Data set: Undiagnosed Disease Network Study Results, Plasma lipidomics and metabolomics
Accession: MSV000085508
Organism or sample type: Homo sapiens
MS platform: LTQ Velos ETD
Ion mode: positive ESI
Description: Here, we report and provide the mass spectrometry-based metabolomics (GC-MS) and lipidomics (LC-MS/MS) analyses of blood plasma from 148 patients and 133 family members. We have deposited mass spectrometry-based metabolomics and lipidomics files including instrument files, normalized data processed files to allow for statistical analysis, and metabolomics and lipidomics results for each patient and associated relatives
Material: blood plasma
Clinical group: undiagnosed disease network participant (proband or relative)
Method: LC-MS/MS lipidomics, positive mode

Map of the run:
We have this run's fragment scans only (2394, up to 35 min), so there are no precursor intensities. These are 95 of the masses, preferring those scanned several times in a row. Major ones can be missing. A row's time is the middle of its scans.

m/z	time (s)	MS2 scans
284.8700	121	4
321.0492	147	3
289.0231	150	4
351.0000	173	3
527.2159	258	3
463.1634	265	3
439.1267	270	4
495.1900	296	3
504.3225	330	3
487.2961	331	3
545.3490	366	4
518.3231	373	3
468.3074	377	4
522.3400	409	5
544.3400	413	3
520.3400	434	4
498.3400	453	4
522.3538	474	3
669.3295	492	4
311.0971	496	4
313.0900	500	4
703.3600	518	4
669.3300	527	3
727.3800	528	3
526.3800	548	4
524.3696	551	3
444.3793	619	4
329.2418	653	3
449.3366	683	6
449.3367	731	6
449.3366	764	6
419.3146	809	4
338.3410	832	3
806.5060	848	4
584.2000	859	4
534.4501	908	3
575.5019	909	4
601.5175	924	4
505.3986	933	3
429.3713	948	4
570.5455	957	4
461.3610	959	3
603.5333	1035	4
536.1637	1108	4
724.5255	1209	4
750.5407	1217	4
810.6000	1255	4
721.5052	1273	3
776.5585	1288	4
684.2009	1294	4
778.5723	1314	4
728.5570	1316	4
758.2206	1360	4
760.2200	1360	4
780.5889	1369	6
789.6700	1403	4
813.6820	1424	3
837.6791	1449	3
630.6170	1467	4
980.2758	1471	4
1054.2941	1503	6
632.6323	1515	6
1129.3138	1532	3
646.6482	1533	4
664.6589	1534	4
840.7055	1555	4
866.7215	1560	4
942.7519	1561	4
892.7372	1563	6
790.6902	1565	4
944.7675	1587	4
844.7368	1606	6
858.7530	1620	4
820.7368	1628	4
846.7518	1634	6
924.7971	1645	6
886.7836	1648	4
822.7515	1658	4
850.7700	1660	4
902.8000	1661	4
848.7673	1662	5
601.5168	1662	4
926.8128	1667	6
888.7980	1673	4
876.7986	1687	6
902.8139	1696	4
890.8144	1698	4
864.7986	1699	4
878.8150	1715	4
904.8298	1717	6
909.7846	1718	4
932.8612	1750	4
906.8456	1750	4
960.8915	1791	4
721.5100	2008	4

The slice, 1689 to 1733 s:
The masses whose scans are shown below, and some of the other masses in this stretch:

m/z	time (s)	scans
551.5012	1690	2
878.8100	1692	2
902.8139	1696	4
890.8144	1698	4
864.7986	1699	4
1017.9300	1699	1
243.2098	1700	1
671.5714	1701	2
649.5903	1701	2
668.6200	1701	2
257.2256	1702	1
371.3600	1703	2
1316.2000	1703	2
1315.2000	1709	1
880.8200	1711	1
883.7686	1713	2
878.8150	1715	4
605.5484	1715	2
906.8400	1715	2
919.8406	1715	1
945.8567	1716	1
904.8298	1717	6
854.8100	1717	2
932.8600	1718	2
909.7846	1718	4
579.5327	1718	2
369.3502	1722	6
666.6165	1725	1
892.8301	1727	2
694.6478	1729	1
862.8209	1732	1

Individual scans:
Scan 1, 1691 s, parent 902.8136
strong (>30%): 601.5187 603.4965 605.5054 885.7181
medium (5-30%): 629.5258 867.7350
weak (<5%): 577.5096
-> C57H108NO6+; most likely C57H104O6 as [M+NH4]+. No structure assigned. Class: Glycerolipids. A better scan would help confirm this.
Annotated peaks: 603.4965 C38H67O5+; 601.5187 C39H69O4+

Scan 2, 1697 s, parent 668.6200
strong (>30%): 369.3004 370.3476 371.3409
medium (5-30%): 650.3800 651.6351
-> Ion formula probably C41H82NO5+. A better scan would help confirm this.

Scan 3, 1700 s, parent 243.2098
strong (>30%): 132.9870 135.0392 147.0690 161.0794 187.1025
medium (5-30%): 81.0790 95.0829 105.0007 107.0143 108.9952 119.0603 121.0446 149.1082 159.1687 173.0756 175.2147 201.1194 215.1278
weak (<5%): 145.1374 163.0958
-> The ion is C18H27+. A better scan would help confirm this. Much of the strong signal is not assigned to this ion.

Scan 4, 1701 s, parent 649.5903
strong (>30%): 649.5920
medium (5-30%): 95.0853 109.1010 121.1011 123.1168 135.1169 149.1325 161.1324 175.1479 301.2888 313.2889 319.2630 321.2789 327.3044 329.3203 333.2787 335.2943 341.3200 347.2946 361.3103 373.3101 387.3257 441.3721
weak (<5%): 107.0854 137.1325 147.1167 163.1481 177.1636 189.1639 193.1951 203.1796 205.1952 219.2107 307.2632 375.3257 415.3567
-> A weak lead: CE 18:2, C45H76O2, [M+H]+.
Annotated peaks: 649.5920 C45H77O2+ precursor; 441.3721 C30H49O2+; 415.3567 C28H47O2+; 387.3257 C26H43O2+; 375.3257 C25H43O2+; 373.3101 C25H41O2+; 361.3103 C24H41O2+; 347.2946 C23H39O2+; 341.3200 C25H41+; 335.2943 C22H39O2+; 333.2787 C22H37O2+; 329.3203 C24H41+; 327.3044 C24H39+; 321.2789 C21H37O2+; 319.2630 C21H35O2+; 313.2889 C23H37+; 307.2632 C20H35O2+; 301.2888 C22H37+; 219.2107 C16H27+; 205.1952 C15H25+; 203.1796 C15H23+; 193.1951 C14H25+; 189.1639 C14H21+; 177.1636 C13H21+; 175.1479 C13H19+; 163.1481 C12H19+; 161.1324 C12H17+; 149.1325 C11H17+; 147.1167 C11H15+; 137.1325 C10H17+; 135.1169 C10H15+; 123.1168 C9H15+; 121.1011 C9H13+; 109.1010 C8H13+; 107.0854 C8H11+; 95.0853 C7H11+

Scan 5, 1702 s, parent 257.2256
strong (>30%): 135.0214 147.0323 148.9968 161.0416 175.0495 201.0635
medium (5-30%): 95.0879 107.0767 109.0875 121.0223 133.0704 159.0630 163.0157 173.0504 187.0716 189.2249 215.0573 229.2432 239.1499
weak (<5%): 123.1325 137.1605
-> The ion is C19H29+. A better scan would help confirm this. Much of the strong signal is not assigned to this ion.

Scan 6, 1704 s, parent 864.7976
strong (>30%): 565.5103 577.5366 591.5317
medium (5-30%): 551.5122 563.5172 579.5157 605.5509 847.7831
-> Ion formula probably C54H106NO6+. A better scan would help confirm this.

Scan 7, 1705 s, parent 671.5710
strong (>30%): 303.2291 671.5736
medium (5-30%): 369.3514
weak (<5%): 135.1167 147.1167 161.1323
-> Comes out with scan 4, and together they fit one molecule, C45H76O2, as [M+H]+ there and [M+Na]+ here. A weak lead: CE 18:2, C45H76O2, [M+Na]+.
Annotated peaks: 671.5736 C45H76NaO2+ precursor; 369.3514 C27H45+; 303.2291 C18H32NaO2+; 161.1323 C12H17+; 147.1167 C11H15+

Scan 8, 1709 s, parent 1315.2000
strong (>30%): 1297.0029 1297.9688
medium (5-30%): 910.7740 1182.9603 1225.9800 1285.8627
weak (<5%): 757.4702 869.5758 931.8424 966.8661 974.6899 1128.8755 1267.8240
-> Ion formula probably C90H156NO4+. This ion alone may not settle the call. Much of the strong signal is not assigned to this ion.

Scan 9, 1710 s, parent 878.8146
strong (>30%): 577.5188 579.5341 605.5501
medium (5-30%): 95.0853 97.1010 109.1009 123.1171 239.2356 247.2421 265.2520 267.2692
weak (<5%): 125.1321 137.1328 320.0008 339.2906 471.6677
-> triacylglycerol; TG 52:1; C55H104O6; [M+NH4]+.
Annotated peaks: 605.5501 C39H73O4+; 579.5341 C37H71O4+; 577.5188 C37H69O4+; 265.2520 C18H33O+; 247.2421 C18H31+; 239.2356 C16H31O+; 137.1328 C10H17+; 123.1171 C9H15+; 109.1009 C8H13+; 97.1010 C7H13+; 95.0853 C7H11+

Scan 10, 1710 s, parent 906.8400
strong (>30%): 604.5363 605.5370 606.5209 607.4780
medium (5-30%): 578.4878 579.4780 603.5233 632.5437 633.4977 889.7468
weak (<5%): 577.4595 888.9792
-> Ion formula probably C57H110NO6+. Class: Glycerolipids. What was isolated is the M+2 isotope of that ion.

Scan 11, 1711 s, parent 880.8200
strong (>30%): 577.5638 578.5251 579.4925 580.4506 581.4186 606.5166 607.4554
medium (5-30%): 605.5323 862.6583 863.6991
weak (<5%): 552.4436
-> Ion formula probably C55H108NO6+. What was isolated is the M+2 isotope of that ion.

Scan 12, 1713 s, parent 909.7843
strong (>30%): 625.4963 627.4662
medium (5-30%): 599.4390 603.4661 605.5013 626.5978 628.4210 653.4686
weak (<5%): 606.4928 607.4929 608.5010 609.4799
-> The ion is C57H106NaO6+. A better scan would help confirm this. Much of the strong signal is not assigned to this ion.

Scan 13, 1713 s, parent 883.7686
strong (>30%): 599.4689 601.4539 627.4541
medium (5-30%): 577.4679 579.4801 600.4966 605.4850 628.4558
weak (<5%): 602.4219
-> Appears at about the same time as scan 9, and the two masses fit one molecule, C55H104O6, as [M+NH4]+ there and [M+Na]+ here. So this ion is probably C55H104NaO6+.

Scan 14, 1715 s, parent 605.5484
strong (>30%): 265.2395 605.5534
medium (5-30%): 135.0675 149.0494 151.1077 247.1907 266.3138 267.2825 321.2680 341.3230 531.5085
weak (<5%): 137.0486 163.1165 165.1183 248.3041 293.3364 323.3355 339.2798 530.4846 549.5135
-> The ion is C39H73O4+. A better scan would help confirm this.

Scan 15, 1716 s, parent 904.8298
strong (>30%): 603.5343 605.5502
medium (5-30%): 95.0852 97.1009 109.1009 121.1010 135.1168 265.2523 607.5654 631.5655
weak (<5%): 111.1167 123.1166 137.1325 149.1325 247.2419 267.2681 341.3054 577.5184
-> Level 3: TG 54:2 | C57H106O6 | [M+NH4]+.
Annotated peaks: 631.5655 C41H75O4+; 607.5654 C39H75O4+; 605.5502 C39H73O4+; 603.5343 C39H71O4+; 577.5184 C37H69O4+; 267.2681 C18H35O+; 265.2523 C18H33O+; 247.2419 C18H31+; 135.1168 C10H15+; 123.1166 C9H15+; 121.1010 C9H13+; 111.1167 C8H15+; 109.1009 C8H13+; 97.1009 C7H13+; 95.0852 C7H11+

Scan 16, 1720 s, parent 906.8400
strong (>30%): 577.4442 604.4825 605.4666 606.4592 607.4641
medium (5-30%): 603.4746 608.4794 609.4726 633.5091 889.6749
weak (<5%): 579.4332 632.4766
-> Ion formula probably C57H110NO6+. What was isolated is the M+2 isotope of that ion.

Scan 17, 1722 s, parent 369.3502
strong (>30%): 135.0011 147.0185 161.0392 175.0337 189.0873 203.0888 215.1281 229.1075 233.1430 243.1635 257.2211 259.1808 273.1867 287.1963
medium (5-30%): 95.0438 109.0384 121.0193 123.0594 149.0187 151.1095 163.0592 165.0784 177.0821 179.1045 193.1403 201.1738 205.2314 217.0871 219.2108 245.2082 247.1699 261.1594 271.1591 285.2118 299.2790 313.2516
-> The ion is C27H45+. A better scan would help confirm this. Much of the strong signal is not assigned to this ion.

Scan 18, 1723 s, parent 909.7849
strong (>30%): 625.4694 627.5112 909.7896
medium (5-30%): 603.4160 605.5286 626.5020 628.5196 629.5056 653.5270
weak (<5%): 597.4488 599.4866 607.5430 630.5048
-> Appears at about the same time as scan 15, and together they fit one molecule, C57H106O6, as [M+NH4]+ there and [M+Na]+ here. That would make the ion C57H106NaO6+.

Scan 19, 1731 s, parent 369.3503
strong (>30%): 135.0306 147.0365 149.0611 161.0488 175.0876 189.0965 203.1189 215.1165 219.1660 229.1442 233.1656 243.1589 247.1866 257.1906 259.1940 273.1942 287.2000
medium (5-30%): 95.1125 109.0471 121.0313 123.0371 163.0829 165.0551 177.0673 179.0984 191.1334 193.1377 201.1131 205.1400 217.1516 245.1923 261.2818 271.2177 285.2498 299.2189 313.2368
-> The ion is C27H45+. A better scan would help confirm this. Much of the strong signal is not assigned to this ion.

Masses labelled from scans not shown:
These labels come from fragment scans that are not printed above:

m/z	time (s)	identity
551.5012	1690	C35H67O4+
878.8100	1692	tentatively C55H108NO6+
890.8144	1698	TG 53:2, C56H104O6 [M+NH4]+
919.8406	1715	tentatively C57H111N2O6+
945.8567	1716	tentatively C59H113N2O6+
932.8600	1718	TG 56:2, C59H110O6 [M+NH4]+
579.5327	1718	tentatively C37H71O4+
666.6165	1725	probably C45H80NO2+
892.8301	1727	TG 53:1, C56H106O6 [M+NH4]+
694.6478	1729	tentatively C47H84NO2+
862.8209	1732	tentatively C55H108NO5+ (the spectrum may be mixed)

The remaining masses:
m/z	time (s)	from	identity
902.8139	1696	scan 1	probably C57H104O6 [M+NH4]+
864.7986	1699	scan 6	tentatively C54H106NO6+
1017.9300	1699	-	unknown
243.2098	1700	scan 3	probably C18H27+ (the spectrum may be mixed)
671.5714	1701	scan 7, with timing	probably [M+Na]+ of the molecule that gives 649.5903 (tentatively CE 18:2)
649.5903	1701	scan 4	tentatively CE 18:2, C45H76O2 [M+H]+
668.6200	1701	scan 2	tentatively C41H82NO5+
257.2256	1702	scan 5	probably C19H29+ (the spectrum may be mixed)
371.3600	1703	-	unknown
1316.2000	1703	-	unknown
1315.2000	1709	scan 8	tentatively C90H156NO4+ (the spectrum may be mixed)
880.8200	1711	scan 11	perhaps an isotope peak of C55H108NO6+
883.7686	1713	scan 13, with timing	probably [M+Na]+ of the molecule that gives 878.8150 (TG 52:1)
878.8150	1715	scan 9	TG 52:1, C55H104O6 [M+NH4]+
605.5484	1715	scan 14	probably C39H73O4+
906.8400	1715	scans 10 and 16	perhaps an isotope peak of C57H110NO6+
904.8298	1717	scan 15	TG 54:2, C57H106O6 [M+NH4]+
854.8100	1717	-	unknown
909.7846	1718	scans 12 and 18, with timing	probably [M+Na]+ of the molecule that gives 904.8298 (TG 54:2)
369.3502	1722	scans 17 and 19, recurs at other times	probably C27H45+ (the spectrum may be mixed) (perhaps background, or a peak's tail)

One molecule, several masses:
- At 1701 s, 2 masses probably come from one molecule, tentatively CE 18:2 (C45H76O2): 649.5903 [M+H]+ and 671.5714 [M+Na]+.
- At 1715 s, 2 masses probably come from one molecule, TG 52:1 (C55H104O6): 878.8150 [M+NH4]+ and 883.7686 [M+Na]+.
- At 1717 s, 2 masses probably come from one molecule, TG 54:2 (C57H106O6): 904.8298 [M+NH4]+ and 909.7846 [M+Na]+.